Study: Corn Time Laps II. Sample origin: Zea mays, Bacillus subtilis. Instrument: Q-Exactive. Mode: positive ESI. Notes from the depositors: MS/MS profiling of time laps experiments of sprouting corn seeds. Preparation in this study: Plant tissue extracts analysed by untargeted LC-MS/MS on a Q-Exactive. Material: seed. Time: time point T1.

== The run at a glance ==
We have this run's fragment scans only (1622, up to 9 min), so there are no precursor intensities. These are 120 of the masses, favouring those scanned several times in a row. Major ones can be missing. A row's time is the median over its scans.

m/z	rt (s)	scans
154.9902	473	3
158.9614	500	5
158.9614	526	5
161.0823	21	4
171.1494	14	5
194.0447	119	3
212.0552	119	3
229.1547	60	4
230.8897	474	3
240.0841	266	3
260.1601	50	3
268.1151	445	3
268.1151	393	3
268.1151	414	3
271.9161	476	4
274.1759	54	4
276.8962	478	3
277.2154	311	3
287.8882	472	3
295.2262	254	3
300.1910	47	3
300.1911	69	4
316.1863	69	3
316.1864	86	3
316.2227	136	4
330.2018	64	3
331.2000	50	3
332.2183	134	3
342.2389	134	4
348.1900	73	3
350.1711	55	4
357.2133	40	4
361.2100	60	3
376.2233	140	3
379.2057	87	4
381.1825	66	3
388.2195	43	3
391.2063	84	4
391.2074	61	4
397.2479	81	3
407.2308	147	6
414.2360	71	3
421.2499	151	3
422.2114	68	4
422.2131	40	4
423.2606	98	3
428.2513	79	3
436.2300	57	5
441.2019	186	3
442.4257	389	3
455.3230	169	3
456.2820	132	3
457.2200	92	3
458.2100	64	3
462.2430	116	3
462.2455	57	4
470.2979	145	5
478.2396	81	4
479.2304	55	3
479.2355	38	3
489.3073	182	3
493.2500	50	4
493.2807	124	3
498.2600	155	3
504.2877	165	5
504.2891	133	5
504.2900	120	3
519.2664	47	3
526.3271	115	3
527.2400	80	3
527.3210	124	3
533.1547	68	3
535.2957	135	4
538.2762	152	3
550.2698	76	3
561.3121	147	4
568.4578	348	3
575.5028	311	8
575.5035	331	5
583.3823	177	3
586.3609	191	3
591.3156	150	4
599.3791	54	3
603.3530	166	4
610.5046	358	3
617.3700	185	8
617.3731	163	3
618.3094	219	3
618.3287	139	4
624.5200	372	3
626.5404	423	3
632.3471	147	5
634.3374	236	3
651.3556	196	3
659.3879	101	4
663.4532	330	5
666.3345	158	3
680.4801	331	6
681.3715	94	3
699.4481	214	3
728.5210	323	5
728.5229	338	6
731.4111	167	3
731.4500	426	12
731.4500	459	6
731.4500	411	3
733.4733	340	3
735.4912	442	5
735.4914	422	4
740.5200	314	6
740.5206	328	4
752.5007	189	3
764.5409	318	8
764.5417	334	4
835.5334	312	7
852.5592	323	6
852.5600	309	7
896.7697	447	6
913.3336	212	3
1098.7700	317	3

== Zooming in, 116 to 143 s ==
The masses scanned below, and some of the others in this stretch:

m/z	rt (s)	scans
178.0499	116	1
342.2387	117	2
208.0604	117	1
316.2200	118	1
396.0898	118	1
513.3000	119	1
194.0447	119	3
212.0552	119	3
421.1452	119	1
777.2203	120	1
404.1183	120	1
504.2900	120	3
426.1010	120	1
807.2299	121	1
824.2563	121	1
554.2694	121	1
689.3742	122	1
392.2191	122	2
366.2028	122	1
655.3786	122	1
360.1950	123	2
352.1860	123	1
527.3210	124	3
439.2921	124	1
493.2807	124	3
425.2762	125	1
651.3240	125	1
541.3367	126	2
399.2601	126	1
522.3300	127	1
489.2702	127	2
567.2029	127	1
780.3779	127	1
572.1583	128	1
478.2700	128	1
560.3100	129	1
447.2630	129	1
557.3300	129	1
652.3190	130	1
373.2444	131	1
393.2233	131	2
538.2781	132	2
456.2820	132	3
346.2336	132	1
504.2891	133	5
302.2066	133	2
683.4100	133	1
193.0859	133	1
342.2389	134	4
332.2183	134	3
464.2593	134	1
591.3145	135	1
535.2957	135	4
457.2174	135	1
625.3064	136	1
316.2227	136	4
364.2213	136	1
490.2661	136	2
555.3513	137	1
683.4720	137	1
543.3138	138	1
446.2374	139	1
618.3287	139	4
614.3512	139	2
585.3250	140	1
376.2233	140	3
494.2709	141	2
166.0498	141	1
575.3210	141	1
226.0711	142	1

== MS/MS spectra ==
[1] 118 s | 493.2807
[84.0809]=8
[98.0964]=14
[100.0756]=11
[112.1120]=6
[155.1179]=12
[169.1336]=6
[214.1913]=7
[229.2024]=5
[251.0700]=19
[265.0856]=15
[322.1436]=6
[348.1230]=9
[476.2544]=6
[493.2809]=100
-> Tentatively O=C1C2c3cc(ccc3OC2c2ccc(O)cc2)C2CC(O)=NCCCN1CCCCNCCCN2 or a related isomer (C28H36N4O4, [M+H]+). Estimated probability 0.50.
Structure candidates for C28H36N4O4 [M+H]+, most likely first: O=C1C2c3cc(ccc3OC2c2ccc(O)cc2)C2CC(O)=NCCCN1CCCCNCCCN2 28% | O=C1CC2NCCCNCCCCN(CCCN1)C(=O)C=Cc1ccc(O)c(c1)Oc1ccc2cc1 17% | O=C1CC2NCCCCNCCCN(CCCN1)C(=O)C1c3cc2ccc3OC1c1ccc(O)cc1 5% | O=C1CC2NCCCNCCCCN(CCCN1)C(=O)C1c3c(cccc32)OC1c1ccc(O)cc1 4% | not listed 46%
Fragment ions: 84.0809 C5H10N+ | 98.0964 C6H12N+ | 100.0756 C5H10NO+ | 112.1120 C7H14N+ | 155.1179 C8H15N2O+ | 169.1336 C9H17N2O+ | 214.1913 C11H24N3O+ | 229.2024 C11H25N4O+ | 251.0700 C16H11O3+ | 265.0856 C17H13O3+ | 322.1436 C20H20NO3+ | 348.1230 C21H18NO4+ | 476.2544 C28H34N3O4+ (NH3 lost) | 493.2809 C28H37N4O4+ precursor

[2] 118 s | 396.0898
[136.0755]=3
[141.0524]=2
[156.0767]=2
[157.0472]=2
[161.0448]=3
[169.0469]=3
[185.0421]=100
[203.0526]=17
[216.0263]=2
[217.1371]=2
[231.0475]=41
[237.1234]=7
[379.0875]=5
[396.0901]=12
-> [M+Na]+ of C15H19NO10; probably DIMBOA + O-Hex, COc1ccc2c(c1)OC(OC1OC(CO)C(O)C(O)C1O)C(=O)N2O or a near isomer. Estimated probability 0.85.
Fragment ions: 185.0421 C6H10NaO5+ | 203.0526 C6H12NaO6+ | 231.0475 C7H12NaO7+ | 396.0901 C15H19NNaO10+ precursor

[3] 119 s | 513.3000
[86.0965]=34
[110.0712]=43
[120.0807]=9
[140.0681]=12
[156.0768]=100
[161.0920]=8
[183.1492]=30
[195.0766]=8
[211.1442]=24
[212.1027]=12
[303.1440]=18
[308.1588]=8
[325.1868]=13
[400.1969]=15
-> Small ions: 161.0920 C6H13N2O3+, 120.0807 C8H10N+, 86.0965 C5H12N+. Often a marker: 86.0965 (leucine or isoleucine immonium); isomers are possible.

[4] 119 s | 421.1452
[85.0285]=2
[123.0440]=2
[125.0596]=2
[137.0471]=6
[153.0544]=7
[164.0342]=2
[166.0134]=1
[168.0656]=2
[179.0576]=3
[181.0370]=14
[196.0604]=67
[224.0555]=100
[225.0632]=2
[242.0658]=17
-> [M+NH4]+ of C16H21NO11; probably COc1ccc2c(c1OC)OC(OC1OC(CO)C(O)C(O)C1O)C(=O)N2O or a near isomer. Estimated probability 0.72. Class: Organooxygen compounds.
Fragment ions: 153.0544 C8H9O3+ | 181.0370 C8H7NO4+• | 196.0604 C9H10NO4+ | 224.0555 C10H10NO5+ | 242.0658 C10H12NO6+

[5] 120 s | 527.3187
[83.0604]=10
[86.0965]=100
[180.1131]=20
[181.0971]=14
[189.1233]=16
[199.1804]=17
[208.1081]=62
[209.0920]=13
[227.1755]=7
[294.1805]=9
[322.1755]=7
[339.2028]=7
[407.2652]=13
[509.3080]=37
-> C24H43N6O7+; most likely C24H42N6O7 as [M+H]+. No structure assigned. Estimated probability 0.83.
Fragment ions: 83.0604 C4H7N2+ | 86.0965 C5H12N+ | 180.1131 C9H14N3O+ | 181.0971 C9H13N2O2+ | 189.1233 C8H17N2O3+ | 199.1804 C11H23N2O+ | 208.1081 C10H14N3O2+ | 209.0920 C10H13N2O3+ | 227.1755 C12H23N2O2+ | 294.1805 C15H24N3O3+ | 322.1755 C16H24N3O4+ | 339.2028 C16H27N4O4+ | 407.2652 C21H35N4O4+ | 509.3080 C24H41N6O6+ (H2O lost)

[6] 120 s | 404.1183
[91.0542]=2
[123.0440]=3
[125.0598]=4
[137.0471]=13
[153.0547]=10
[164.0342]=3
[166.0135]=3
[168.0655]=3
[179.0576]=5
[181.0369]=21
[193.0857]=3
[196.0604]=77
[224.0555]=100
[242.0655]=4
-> Appears at about the same time as scan 4, and together they fit one molecule, C16H21NO11, as [M+NH4]+ there and [M+H]+ here. Tentatively COc1ccc2c(c1OC)OC(OC1OC(CO)C(O)C(O)C1O)C(=O)N2O or a related isomer (C16H21NO11, [M+H]+). Estimated probability 0.58. Class: Organooxygen compounds.
Fragment ions: 137.0471 C7H7NO2+• | 153.0547 C8H9O3+ | 181.0369 C8H7NO4+• | 196.0604 C9H10NO4+ | 224.0555 C10H10NO5+ | 242.0655 C10H12NO6+

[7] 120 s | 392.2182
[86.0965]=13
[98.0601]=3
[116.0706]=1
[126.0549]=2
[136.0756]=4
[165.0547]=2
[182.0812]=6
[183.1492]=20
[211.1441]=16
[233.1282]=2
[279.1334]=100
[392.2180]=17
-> Tentatively Ile-Pro-Tyr, CCC(C)C(N)C(=O)N1CCCC1C(=O)NC(Cc1ccc(O)cc1)C(=O)O or a related isomer (C20H29N3O5, [M+H]+). Estimated probability 0.53.
Structure candidates for C20H29N3O5 [M+H]+, most likely first: Ile-Pro-Tyr, CCC(C)C(N)C(=O)N1CCCC1C(=O)NC(Cc1ccc(O)cc1)C(=O)O 19% | Leu-Pro-Tyr, CC(C)CC(N)C(=O)N1CCCC1C(=O)NC(Cc1ccc(O)cc1)C(=O)O 18% | not listed 63%
Fragment ions: 86.0965 C5H12N+ | 136.0756 C8H10NO+ | 182.0812 C9H12NO3+ | 183.1492 C10H19N2O+ | 211.1441 C11H19N2O2+ | 279.1334 C14H19N2O4+ | 392.2180 C20H30N3O5+ precursor

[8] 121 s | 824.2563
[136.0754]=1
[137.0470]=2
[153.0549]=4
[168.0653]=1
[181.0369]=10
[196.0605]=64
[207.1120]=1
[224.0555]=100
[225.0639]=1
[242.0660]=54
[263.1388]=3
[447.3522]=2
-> Appears at about the same time as scan 4, and the two masses fit one molecule, C16H21NO11, as [M+NH4]+ there and [2M+NH4]+ here. So this ion is probably C32H46N3O22+.
Fragment ions: 153.0549 C8H9O3+ | 181.0369 C8H7NO4+• | 196.0605 C9H10NO4+ | 224.0555 C10H10NO5+ | 242.0660 C10H12NO6+

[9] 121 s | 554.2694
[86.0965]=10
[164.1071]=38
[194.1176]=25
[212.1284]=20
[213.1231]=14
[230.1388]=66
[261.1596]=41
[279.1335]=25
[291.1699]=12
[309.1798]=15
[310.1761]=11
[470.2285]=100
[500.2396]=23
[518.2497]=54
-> C26H40N3O10+; most likely C26H39N3O10 as [M+H]+. No structure assigned. Estimated probability 0.91. Class: Carboxylic acids and derivatives.
Structure candidates for C26H39N3O10 [M+H]+, most likely first: CC(C)CC(NCC(=O)C(O)C(O)C(O)CO)C(=O)N1CCCC1C(=O)NC(Cc1ccc(O)cc1)C(=O)O (in silico) 9% | CCC(C)C(NCC(=O)C(O)C(O)C(O)CO)C(=O)N1CCCC1C(=O)NC(Cc1ccc(O)cc1)C(=O)O (in silico) 5% | not listed 86%
Fragment ions: 86.0965 C5H12N+ | 164.1071 C10H14NO+ | 194.1176 C11H16NO2+ | 212.1284 C11H18NO3+ | 213.1231 C10H17N2O3+ | 230.1388 C11H20NO4+ | 261.1596 C15H21N2O2+ | 279.1335 C14H19N2O4+ | 291.1699 C16H23N2O3+ | 309.1798 C16H25N2O4+ | 310.1761 C15H24N3O4+ | 470.2285 C25H32N3O6+ | 500.2396 C26H34N3O7+ (3 H2O lost) | 518.2497 C26H36N3O8+ (2 H2O lost)

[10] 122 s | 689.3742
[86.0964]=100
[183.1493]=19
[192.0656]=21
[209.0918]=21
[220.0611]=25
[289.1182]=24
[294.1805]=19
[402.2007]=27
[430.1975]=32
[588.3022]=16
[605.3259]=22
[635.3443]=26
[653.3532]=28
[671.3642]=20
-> Level 4: C41H50F2N2O5 | [M+H]+.
Fragment ions: 86.0964 C5H12N+ | 183.1493 C10H19N2O+ | 294.1805 C18H24F2O+• | 430.1975 C28H26F2NO+ | 635.3443 C41H45F2N2O2+ (3 H2O lost) | 653.3532 C41H47F2N2O3+ (2 H2O lost) | 671.3642 C41H49F2N2O4+ (H2O lost)

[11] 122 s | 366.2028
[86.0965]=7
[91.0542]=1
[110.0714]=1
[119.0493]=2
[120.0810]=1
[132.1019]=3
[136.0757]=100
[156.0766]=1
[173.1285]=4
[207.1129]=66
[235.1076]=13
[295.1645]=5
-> Tentatively Ala-Tyr-Leu, CC(C)CC(NC(=O)C(Cc1ccc(O)cc1)NC(=O)C(C)N)C(=O)O or a related isomer (C18H27N3O5, [M+H]+). Estimated probability 0.52.
Fragment ions: 86.0965 C5H12N+ | 136.0757 C8H10NO+ | 207.1129 C11H15N2O2+ | 235.1076 C12H15N2O3+ | 295.1645 C15H23N2O4+ (C3H5NO lost)

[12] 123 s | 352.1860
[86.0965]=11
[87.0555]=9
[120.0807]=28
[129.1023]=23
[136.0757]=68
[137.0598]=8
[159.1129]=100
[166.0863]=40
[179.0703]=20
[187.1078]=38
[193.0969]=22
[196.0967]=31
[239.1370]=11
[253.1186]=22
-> Tentatively Val-Ser-Phe, CC(C)C(N)C(=O)NC(CO)C(=O)NC(Cc1ccccc1)C(=O)O or a related isomer (C17H25N3O5, [M+H]+). Estimated probability 0.61. Class: Polypeptides.
Fragment ions: 86.0965 C5H12N+ | 87.0555 C3H7N2O+ | 120.0807 C8H10N+ | 129.1023 C6H13N2O+ | 136.0757 C8H10NO+ | 137.0598 C8H9O2+ | 159.1129 C7H15N2O2+ | 166.0863 C9H12NO2+ | 179.0703 C10H11O3+ | 187.1078 C8H15N2O3+ | 193.0969 C10H13N2O2+ | 196.0967 C10H14NO3+ | 253.1186 C12H17N2O4+ (C5H9NO lost)

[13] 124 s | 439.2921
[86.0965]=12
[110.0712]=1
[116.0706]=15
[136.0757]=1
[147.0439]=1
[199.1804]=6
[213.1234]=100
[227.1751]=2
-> C22H39N4O5+; most likely C22H38N4O5 as [M+H]+. No structure assigned. Estimated probability 0.97. Class: Polypeptides.
Structure candidates for C22H38N4O5 [M+H]+, most likely first: CCC(C)C(N)C(=O)NC(CC(C)C)C(=O)N1CCCC1C(=O)N1CCCC1C(=O)O 6% | CCC(C)C(NC(=O)C(N)CC(C)C)C(=O)N1CCCC1C(=O)N1CCCC1C(=O)O (in silico) 4% | CCC(C)C(N)C(=O)NC(C(=O)N1CCCC1C(=O)N1CCCC1C(=O)O)C(C)CC (in silico) 3% | CC(C)CC(N)C(=O)NC(CC(C)C)C(=O)N1CCCC1C(=O)N1CCCC1C(=O)O (in silico) 3% | not listed 84%
Fragment ions: 86.0965 C5H12N+ | 116.0706 C5H10NO2+ | 199.1804 C11H23N2O+ | 213.1234 C10H17N2O3+

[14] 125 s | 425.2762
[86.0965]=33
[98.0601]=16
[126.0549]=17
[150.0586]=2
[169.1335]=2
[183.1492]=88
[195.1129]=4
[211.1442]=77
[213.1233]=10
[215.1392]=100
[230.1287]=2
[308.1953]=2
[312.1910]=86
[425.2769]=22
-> C21H37N4O5+; most likely C21H36N4O5 as [M+H]+. No structure assigned. Estimated probability 1.00. Class: Polypeptides.
Structure candidates for C21H36N4O5 [M+H]+, most likely first: CCC(C)C(N)C(=O)N1CCCC1C(=O)N1CCCC1C(=O)NC(C(=O)O)C(C)C (in silico) 12% | CC(C)CC(N)C(=O)N1CCCC1C(=O)N1CCCC1C(=O)NC(C(=O)O)C(C)C (in silico) 8% | not listed 80%
Fragment ions: 86.0965 C5H12N+ | 98.0601 C5H8NO+ | 126.0549 C6H8NO2+ | 183.1492 C10H19N2O+ | 211.1442 C11H19N2O2+ | 213.1233 C10H17N2O3+ | 215.1392 C10H19N2O3+ | 312.1910 C15H26N3O4+ | 425.2769 C21H37N4O5+ precursor

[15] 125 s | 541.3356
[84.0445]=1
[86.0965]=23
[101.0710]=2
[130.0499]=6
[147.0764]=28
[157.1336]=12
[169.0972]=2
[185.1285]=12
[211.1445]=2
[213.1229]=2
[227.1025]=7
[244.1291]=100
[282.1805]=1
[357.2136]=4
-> C25H45N6O7+; most likely C25H44N6O7 as [M+H]+. No structure assigned. Estimated probability 1.00. Class: Polypeptides.
Fragment ions: 86.0965 C5H12N+ | 130.0499 C5H8NO3+ | 147.0764 C5H11N2O3+ | 157.1336 C8H17N2O+ | 185.1285 C9H17N2O2+ | 244.1291 C10H18N3O4+

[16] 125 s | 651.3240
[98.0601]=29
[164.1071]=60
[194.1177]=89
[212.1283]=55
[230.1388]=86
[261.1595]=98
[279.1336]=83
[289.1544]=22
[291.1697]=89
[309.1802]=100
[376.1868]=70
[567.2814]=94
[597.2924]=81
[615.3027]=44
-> C31H47N4O11+; most likely C31H46N4O11 as [M+H]+. No structure assigned. Estimated probability 0.81.
Fragment ions: 98.0601 C5H8NO+ | 164.1071 C10H14NO+ | 194.1177 C11H16NO2+ | 212.1283 C11H18NO3+ | 230.1388 C11H20NO4+ | 261.1595 C15H21N2O2+ | 279.1336 C14H19N2O4+ | 289.1544 C16H21N2O3+ | 291.1697 C16H23N2O3+ | 309.1802 C16H25N2O4+ | 376.1868 C19H26N3O5+ | 597.2924 C31H41N4O8+ (3 H2O lost) | 615.3027 C31H43N4O9+ (2 H2O lost)

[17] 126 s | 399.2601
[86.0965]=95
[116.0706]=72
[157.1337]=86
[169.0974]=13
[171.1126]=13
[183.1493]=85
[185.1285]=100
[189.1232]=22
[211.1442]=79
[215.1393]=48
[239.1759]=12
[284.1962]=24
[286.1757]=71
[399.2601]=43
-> Tentatively CCC(C)C(N)C(=O)NC(C)C(=O)NC(C(=O)N1CCCC1C(=O)O)C(C)C or a related isomer (C19H34N4O5, [M+H]+). Estimated probability 0.50.
Fragment ions: 86.0965 C5H12N+ | 116.0706 C5H10NO2+ | 157.1337 C8H17N2O+ | 169.0974 C8H13N2O2+ | 171.1126 C8H15N2O2+ | 183.1493 C10H19N2O+ | 185.1285 C9H17N2O2+ | 189.1232 C8H17N2O3+ | 211.1442 C11H19N2O2+ | 215.1393 C10H19N2O3+ | 239.1759 C13H23N2O2+ | 284.1962 C14H26N3O3+ | 286.1757 C13H24N3O4+ | 399.2601 C19H35N4O5+ precursor

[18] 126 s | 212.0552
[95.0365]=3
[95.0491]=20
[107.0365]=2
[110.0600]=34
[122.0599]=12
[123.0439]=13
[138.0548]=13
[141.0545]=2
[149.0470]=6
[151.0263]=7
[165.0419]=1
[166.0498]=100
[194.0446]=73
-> [M+H]+ of C9H9NO5, probably DIMBOA, COc1ccc2c(c1)OC(O)C(=O)N2O. Estimated probability 0.80. Class: Benzoxazines.
Structure candidates for C9H9NO5 [M+H]+, most likely first: DIMBOA, COc1ccc2c(c1)OC(O)C(=O)N2O 80% | not listed 20%
Fragment ions: 95.0491 C6H7O+ | 110.0600 C6H8NO+ | 122.0599 C7H8NO+ (C2H2O4 lost) | 123.0439 C7H7O2+ (C2H3NO3 lost) | 138.0548 C7H8NO2+ (C2H2O3 lost) | 166.0498 C8H8NO3+ (CH2O2 lost) | 194.0446 C9H8NO4+ (H2O lost)

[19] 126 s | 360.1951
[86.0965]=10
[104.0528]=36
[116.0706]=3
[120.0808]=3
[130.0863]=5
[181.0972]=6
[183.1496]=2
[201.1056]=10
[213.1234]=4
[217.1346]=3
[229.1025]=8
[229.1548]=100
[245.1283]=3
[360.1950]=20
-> Tentatively Met-Pro-Ile, CCC(C)C(NC(=O)C1CCCN1C(=O)C(N)CCSC)C(=O)O or a related isomer (C16H29N3O4S, [M+H]+). Estimated probability 0.52.
Structure candidates for C16H29N3O4S [M+H]+, most likely first: Met-Pro-Ile, CCC(C)C(NC(=O)C1CCCN1C(=O)C(N)CCSC)C(=O)O 22% | Met-Pro-Leu, CSCCC(N)C(=O)N1CCCC1C(=O)NC(CC(C)C)C(=O)O 17% | not listed 61%
Fragment ions: 86.0965 C5H12N+ | 104.0528 C4H10NS+ | 130.0863 C6H12NO2+ | 181.0972 C9H13N2O2+ | 201.1056 C9H17N2OS+ | 213.1234 C10H17N2O3+ | 229.1548 C11H21N2O3+ | 360.1950 C16H30N3O4S+ precursor

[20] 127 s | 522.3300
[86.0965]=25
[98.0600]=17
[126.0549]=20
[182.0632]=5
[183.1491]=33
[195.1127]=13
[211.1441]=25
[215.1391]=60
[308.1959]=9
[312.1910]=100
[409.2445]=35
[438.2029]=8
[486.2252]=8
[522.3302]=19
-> C26H44N5O6+; most likely C26H43N5O6 as [M+H]+. No structure assigned. Estimated probability 1.00. Class: Polypeptides.
Structure candidates for C26H43N5O6 [M+H]+, most likely first: CCC(C)C(N)C(=O)N1CCCC1C(=O)N1CCCC1C(=O)N1CCCC1C(=O)NC(C(=O)O)C(C)C (in silico) 8% | CC(C)CC(N)C(=O)N1CCCC1C(=O)N1CCCC1C(=O)N1CCCC1C(=O)NC(C(=O)O)C(C)C (in silico) 8% | not listed 84%
Fragment ions: 86.0965 C5H12N+ | 98.0600 C5H8NO+ | 126.0549 C6H8NO2+ | 183.1491 C10H19N2O+ | 195.1127 C10H15N2O2+ | 211.1441 C11H19N2O2+ | 215.1391 C10H19N2O3+ | 308.1959 C16H26N3O3+ | 312.1910 C15H26N3O4+ | 409.2445 C20H33N4O5+ | 522.3302 C26H44N5O6+ precursor

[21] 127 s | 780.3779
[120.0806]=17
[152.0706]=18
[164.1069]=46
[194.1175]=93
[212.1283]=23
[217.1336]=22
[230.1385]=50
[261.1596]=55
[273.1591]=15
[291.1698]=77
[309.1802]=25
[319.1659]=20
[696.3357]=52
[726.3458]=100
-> Precursor loses 3 H2O to 726.3458. Small ions: 120.0806 C8H10N+. Often a marker: 120.0806 (phenylalanine immonium); isomers are possible.

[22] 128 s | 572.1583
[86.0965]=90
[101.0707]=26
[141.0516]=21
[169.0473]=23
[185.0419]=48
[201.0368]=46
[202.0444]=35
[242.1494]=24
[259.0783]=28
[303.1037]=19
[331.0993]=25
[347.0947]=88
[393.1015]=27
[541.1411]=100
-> Tentative composition C22H31NNaO15+. Estimated probability 0.64.
Fragment ions: 86.0965 C5H12N+ | 141.0516 C5H10NaO3+ | 169.0473 C6H10NaO4+ | 185.0419 C6H10NaO5+ | 201.0368 C6H10NaO6+ | 259.0783 C9H16NaO7+ | 303.1037 C11H20NaO8+ | 331.0993 C12H20NaO9+ | 347.0947 C12H20NaO10+ | 541.1411 C21H28NNaO14+•

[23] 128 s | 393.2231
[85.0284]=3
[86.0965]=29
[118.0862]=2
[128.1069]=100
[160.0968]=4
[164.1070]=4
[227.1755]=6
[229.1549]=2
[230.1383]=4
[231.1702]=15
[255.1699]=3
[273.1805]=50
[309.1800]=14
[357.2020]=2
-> C17H33N2O8+; most likely C17H32N2O8 as [M+H]+. No structure assigned. Estimated probability 0.86. Class: Carboxylic acids and derivatives.
Fragment ions: 86.0965 C5H12N+ | 128.1069 C7H14NO+ | 160.0968 C7H14NO3+ | 164.1070 C10H14NO+ | 227.1755 C12H23N2O2+ | 230.1383 C11H20NO4+ | 231.1702 C11H23N2O3+ | 273.1805 C13H25N2O4+ | 309.1800 C16H25N2O4+

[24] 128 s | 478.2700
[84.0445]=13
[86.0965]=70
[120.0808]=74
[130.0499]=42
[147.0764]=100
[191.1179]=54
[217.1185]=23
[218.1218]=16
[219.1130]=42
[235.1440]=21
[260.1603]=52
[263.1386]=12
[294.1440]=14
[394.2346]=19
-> Small ions: 130.0499 C5H8NO3+, 120.0808 C8H10N+, 86.0965 C5H12N+, 84.0445 C4H6NO+. Often a marker: 120.0808 (phenylalanine immonium), 86.0965 (leucine or isoleucine immonium); isomers are possible. Formula candidates: C28H36N3O4+ 0.19.

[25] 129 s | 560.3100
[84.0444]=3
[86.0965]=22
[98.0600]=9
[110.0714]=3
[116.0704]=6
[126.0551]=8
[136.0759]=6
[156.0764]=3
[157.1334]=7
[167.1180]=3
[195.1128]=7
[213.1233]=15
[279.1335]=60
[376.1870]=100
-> Small ions: 116.0704 C5H10NO2+, 86.0965 C5H12N+. Often a marker: 86.0965 (leucine or isoleucine immonium); isomers are possible.

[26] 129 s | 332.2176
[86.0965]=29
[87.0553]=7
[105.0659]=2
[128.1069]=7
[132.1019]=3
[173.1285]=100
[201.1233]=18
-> C15H30N3O5+; most likely C15H29N3O5 as [M+H]+. No structure assigned. Estimated probability 1.00. Class: Carboxylic acids and derivatives.
Structure candidates for C15H29N3O5 [M+H]+, most likely first: Ser-Ile-Ile, CCC(C)C(NC(=O)C(NC(=O)C(N)CO)C(C)CC)C(=O)O 16% | Ser-Ile-Leu, CCC(C)C(NC(=O)C(N)CO)C(=O)NC(CC(C)C)C(=O)O 10% | Ser-Leu-Leu, CC(C)CC(NC(=O)C(CC(C)C)NC(=O)C(N)CO)C(=O)O 4% | Ser-Leu-Ile, CCC(C)C(NC(=O)C(CC(C)C)NC(=O)C(N)CO)C(=O)O 4% | not listed 66%
Fragment ions: 86.0965 C5H12N+ | 87.0553 C3H7N2O+ | 128.1069 C7H14NO+ | 173.1285 C8H17N2O2+ | 201.1233 C9H17N2O3+

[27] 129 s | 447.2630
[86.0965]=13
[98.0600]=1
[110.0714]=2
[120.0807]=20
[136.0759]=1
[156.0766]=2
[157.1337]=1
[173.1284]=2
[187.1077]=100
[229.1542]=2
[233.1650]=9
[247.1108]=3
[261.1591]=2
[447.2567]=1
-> C23H35N4O5+; most likely C23H34N4O5 as [M+H]+. No structure assigned. Estimated probability 0.99. Class: Polypeptides.
Structure candidates for C23H34N4O5 [M+H]+, most likely first: CCC(C)C(NC(=O)C(N)Cc1ccccc1)C(=O)N1CCCC1C(=O)NC(C)C(=O)O (in silico) 7% | CC(C)CC(NC(=O)C(N)Cc1ccccc1)C(=O)N1CCCC1C(=O)NC(C)C(=O)O (in silico) 4% | not listed 89%
Fragment ions: 86.0965 C5H12N+ | 120.0807 C8H10N+ | 187.1077 C8H15N2O3+ | 233.1650 C14H21N2O+ | 447.2567 C23H35N4O5+ precursor

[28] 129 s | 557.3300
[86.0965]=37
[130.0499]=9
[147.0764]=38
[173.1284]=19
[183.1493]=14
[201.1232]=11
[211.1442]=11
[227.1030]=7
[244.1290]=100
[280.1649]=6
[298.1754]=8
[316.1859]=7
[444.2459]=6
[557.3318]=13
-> C25H45N6O8+; most likely C25H44N6O8 as [M+H]+. No structure assigned. Estimated probability 0.91. Class: Polypeptides.
Fragment ions: 86.0965 C5H12N+ | 130.0499 C5H8NO3+ | 147.0764 C5H11N2O3+ | 173.1284 C8H17N2O2+ | 183.1493 C10H19N2O+ | 201.1232 C9H17N2O3+ | 211.1442 C11H19N2O2+ | 244.1290 C10H18N3O4+ | 280.1649 C14H22N3O3+ | 298.1754 C14H24N3O4+ | 316.1859 C14H26N3O5+ | 444.2459 C19H34N5O7+ | 557.3318 C25H45N6O8+ precursor

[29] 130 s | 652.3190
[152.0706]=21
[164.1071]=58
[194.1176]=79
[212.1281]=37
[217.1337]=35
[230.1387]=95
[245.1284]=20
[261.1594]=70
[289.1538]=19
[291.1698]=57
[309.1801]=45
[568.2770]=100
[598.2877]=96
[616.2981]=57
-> C30H46N5O11+; most likely C30H45N5O11 as [M+H]+. No structure assigned. Estimated probability 0.73.
Fragment ions: 152.0706 C8H10NO2+ | 164.1071 C10H14NO+ | 194.1176 C11H16NO2+ | 212.1281 C11H18NO3+ | 217.1337 C13H17N2O+ | 245.1284 C14H17N2O2+ | 261.1594 C15H21N2O2+ | 289.1538 C16H21N2O3+ | 291.1698 C16H23N2O3+ | 309.1801 C16H25N2O4+ | 598.2877 C30H40N5O8+ (3 H2O lost) | 616.2981 C30H42N5O9+ (2 H2O lost)

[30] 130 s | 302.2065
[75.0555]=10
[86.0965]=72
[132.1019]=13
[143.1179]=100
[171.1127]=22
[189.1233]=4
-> C14H28N3O4+; most likely C14H27N3O4 as [M+H]+. No structure assigned. Estimated probability 0.99.
Structure candidates for C14H27N3O4 [M+H]+, most likely first: Gly-Ile-Ile, CCC(C)C(NC(=O)C(NC(=O)CN)C(C)CC)C(=O)O 17% | Gly-Leu-Ile, CCC(C)C(NC(=O)C(CC(C)C)NC(=O)CN)C(=O)O 5% | Gly-Ile-Leu, CCC(C)C(NC(=O)CN)C(=O)NC(CC(C)C)C(=O)O 4% | not listed 74%
Fragment ions: 75.0555 C2H7N2O+ | 86.0965 C5H12N+ | 132.1019 C6H14NO2+ | 143.1179 C7H15N2O+ | 171.1127 C8H15N2O2+ | 189.1233 C8H17N2O3+

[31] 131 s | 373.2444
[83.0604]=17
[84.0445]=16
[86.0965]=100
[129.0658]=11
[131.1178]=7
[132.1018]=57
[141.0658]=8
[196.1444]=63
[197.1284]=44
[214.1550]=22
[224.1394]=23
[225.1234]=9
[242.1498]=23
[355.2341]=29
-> C17H33N4O5+; most likely C17H32N4O5 as [M+H]+. No structure assigned. Estimated probability 0.98.
Structure candidates for C17H32N4O5 [M+H]+, most likely first: Gln-Ile-Leu, CCC(C)C(NC(=O)C(N)CCC(N)=O)C(=O)NC(CC(C)C)C(=O)O 8% | Gln-Leu-Ile, CCC(C)C(NC(=O)C(CC(C)C)NC(=O)C(N)CCC(N)=O)C(=O)O 5% | Gln-Leu-Leu, CC(C)CC(NC(=O)C(CC(C)C)NC(=O)C(N)CCC(N)=O)C(=O)O 5% | not listed 82%
Fragment ions: 83.0604 C4H7N2+ | 84.0445 C4H6NO+ | 86.0965 C5H12N+ | 129.0658 C5H9N2O2+ | 131.1178 C6H15N2O+ | 132.1018 C6H14NO2+ | 141.0658 C6H9N2O2+ | 196.1444 C10H18N3O+ | 197.1284 C10H17N2O2+ | 214.1550 C10H20N3O2+ | 224.1394 C11H18N3O2+ | 225.1234 C11H17N2O3+ | 242.1498 C11H20N3O3+ | 355.2341 C17H31N4O4+ (H2O lost)

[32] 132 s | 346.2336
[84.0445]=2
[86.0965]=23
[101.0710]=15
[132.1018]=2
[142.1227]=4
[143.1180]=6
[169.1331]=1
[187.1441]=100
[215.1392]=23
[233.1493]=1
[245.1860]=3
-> Tentatively Thr-Ile-Leu, CCC(C)C(NC(=O)C(N)C(C)O)C(=O)NC(CC(C)C)C(=O)O or a related isomer (C16H31N3O5, [M+H]+). Estimated probability 0.51. Class: Polypeptides.
Structure candidates for C16H31N3O5 [M+H]+, most likely first: Thr-Ile-Leu, CCC(C)C(NC(=O)C(N)C(C)O)C(=O)NC(CC(C)C)C(=O)O 9% | Thr-Ile-Ile, CCC(C)C(NC(=O)C(NC(=O)C(N)C(C)O)C(C)CC)C(=O)O 5% | Thr-Leu-Leu, CC(C)CC(NC(=O)C(CC(C)C)NC(=O)C(N)C(C)O)C(=O)O 5% | Thr-Leu-Ile, CCC(C)C(NC(=O)C(CC(C)C)NC(=O)C(N)C(C)O)C(=O)O 4% | not listed 77%
Fragment ions: 86.0965 C5H12N+ | 101.0710 C4H9N2O+ | 142.1227 C8H16NO+ | 143.1180 C7H15N2O+ | 187.1441 C9H19N2O2+ | 215.1392 C10H19N2O3+

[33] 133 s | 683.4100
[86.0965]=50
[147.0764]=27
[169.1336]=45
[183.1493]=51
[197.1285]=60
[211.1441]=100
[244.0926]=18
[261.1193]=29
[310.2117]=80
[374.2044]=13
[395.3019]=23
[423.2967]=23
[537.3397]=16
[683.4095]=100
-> C31H55N8O9+; most likely C31H54N8O9 as [M+H]+. No structure assigned. Estimated probability 0.95.
Fragment ions: 86.0965 C5H12N+ | 147.0764 C5H11N2O3+ | 169.1336 C9H17N2O+ | 183.1493 C10H19N2O+ | 197.1285 C10H17N2O2+ | 211.1441 C11H19N2O2+ | 310.2117 C16H28N3O3+ | 374.2044 C15H28N5O6+ | 683.4095 C31H55N8O9+ precursor

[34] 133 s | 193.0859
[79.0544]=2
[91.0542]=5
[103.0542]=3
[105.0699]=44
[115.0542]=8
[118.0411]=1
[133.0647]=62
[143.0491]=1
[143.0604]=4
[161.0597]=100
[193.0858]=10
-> Composition C11H13O3+; not identified further. Estimated probability 1.00. Class: Phenols.
Fragment ions: 91.0542 C7H7+ | 105.0699 C8H9+ (C3H4O3 lost) | 115.0542 C9H7+ (C2H6O3 lost) | 133.0647 C9H9O+ (C2H4O2 lost) | 161.0597 C10H9O2+ (CH4O lost) | 193.0858 C11H13O3+ precursor

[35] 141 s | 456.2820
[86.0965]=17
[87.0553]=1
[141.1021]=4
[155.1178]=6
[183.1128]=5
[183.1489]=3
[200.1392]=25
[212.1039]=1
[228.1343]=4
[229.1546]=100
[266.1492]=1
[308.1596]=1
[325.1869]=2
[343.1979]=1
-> Composition C21H38N5O6+; not identified further. Estimated probability 1.00. Class: Polypeptides.
Fragment ions: 86.0965 C5H12N+ | 155.1178 C8H15N2O+ | 183.1128 C9H15N2O2+ | 200.1392 C9H18N3O2+ | 228.1343 C10H18N3O3+ | 229.1546 C11H21N2O3+

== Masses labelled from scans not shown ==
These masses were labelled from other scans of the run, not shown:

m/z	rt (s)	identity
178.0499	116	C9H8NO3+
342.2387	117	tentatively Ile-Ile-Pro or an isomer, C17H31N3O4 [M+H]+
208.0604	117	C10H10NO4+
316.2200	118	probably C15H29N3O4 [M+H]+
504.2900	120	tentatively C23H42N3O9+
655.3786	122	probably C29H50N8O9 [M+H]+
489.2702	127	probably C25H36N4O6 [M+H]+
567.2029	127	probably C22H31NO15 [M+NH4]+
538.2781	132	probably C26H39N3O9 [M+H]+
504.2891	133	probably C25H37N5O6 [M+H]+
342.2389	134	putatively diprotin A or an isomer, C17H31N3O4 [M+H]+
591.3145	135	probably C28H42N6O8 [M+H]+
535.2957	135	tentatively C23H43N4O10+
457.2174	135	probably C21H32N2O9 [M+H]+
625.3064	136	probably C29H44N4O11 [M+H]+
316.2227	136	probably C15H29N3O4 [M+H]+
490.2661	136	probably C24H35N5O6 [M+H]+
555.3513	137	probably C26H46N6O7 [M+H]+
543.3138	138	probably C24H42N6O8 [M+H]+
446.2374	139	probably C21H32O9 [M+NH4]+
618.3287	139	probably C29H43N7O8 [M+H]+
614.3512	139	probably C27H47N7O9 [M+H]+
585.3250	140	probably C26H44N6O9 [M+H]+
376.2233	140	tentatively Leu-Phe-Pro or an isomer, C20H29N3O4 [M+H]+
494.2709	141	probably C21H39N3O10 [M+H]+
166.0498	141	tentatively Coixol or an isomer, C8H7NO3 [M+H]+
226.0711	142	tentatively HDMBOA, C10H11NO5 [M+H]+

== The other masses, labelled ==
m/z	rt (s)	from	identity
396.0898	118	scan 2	likely DIMBOA + O-Hex or an isomer, C15H19NO10 [M+Na]+
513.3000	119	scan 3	unknown
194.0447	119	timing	probably [M+H-H2O]+ of the molecule that gives 212.0552 (likely DIMBOA)
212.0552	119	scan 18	likely DIMBOA, C9H9NO5 [M+H]+
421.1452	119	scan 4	likely COc1ccc2c(c1OC)OC(OC1OC(CO)C(O)C(O)C1O)C(=O)N2O or an isomer, C16H21NO11 [M+NH4]+
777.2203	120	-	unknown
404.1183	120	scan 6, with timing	probably [M+H]+ of the molecule that gives 421.1452 (C16H21NO11)
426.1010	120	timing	probably [M+Na]+ of the molecule that gives 421.1452 (C16H21NO11)
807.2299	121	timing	probably [2M+H]+ of the molecule that gives 421.1452 (C16H21NO11)
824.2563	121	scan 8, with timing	probably [2M+NH4]+ of the molecule that gives 421.1452 (C16H21NO11)
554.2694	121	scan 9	probably C26H39N3O10 [M+H]+
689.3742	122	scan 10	probably C41H50F2N2O5 [M+H]+
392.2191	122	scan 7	tentatively Ile-Pro-Tyr or an isomer, C20H29N3O5 [M+H]+
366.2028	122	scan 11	tentatively Ala-Tyr-Leu or an isomer, C18H27N3O5 [M+H]+
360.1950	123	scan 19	tentatively Met-Pro-Ile or an isomer, C16H29N3O4S [M+H]+
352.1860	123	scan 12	tentatively Val-Ser-Phe or an isomer, C17H25N3O5 [M+H]+
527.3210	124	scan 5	probably C24H42N6O7 [M+H]+
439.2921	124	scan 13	probably C22H38N4O5 [M+H]+
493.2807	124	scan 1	tentatively O=C1C2c3cc(ccc3OC2c2ccc(O)cc2)C2CC(O)=NCCCN1CCCCNCCCN2 or an isomer, C28H36N4O4 [M+H]+
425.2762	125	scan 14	probably C21H36N4O5 [M+H]+
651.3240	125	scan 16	probably C31H46N4O11 [M+H]+
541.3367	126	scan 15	probably C25H44N6O7 [M+H]+
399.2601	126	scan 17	tentatively CCC(C)C(N)C(=O)NC(C)C(=O)NC(C(=O)N1CCCC1C(=O)O)C(C)C or an isomer, C19H34N4O5 [M+H]+
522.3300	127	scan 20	probably C26H43N5O6 [M+H]+
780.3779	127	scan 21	unknown
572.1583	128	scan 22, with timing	probably [M+Na]+ of the molecule that gives 567.2029 (C22H31NO15)
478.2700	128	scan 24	unknown
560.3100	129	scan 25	unknown
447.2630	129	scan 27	probably C23H34N4O5 [M+H]+
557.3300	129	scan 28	probably C25H44N6O8 [M+H]+
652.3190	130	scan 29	probably C30H45N5O11 [M+H]+
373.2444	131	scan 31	probably C17H32N4O5 [M+H]+
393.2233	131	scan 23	probably C17H32N2O8 [M+H]+
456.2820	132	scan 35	C21H38N5O6+
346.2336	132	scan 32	tentatively Thr-Ile-Leu or an isomer, C16H31N3O5 [M+H]+
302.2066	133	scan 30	probably C14H27N3O4 [M+H]+
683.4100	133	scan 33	probably C31H54N8O9 [M+H]+
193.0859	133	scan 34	C11H13O3+
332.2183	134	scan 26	probably C15H29N3O5 [M+H]+
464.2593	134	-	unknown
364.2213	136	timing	probably [M+Na]+ of the molecule that gives 342.2389 (putatively diprotin A or an isomer)
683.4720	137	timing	probably [2M+H]+ of the molecule that gives 342.2389 (putatively diprotin A or an isomer)
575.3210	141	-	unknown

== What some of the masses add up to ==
- At 119 s, 2 masses probably come from one molecule, likely DIMBOA (C9H9NO5): 212.0552 [M+H]+ and 194.0447 [M+H-H2O]+.
- At 119 s, 5 masses probably come from one molecule, likely COc1ccc2c(c1OC)OC(OC1OC(CO)C(O)C(O)C1O)C(=O)N2O or an isomer (C16H21NO11): 421.1452 [M+NH4]+, 404.1183 [M+H]+, 426.1010 [M+Na]+, 807.2299 [2M+H]+ and 824.2563 [2M+NH4]+.
- At 127 s, 2 masses probably come from one molecule, C22H31NO15: 567.2029 [M+NH4]+ and 572.1583 [M+Na]+.
- At 134 s, 3 masses probably come from one molecule, putatively diprotin A or an isomer (C17H31N3O4): 342.2389 [M+H]+, 364.2213 [M+Na]+ and 683.4720 [2M+H]+.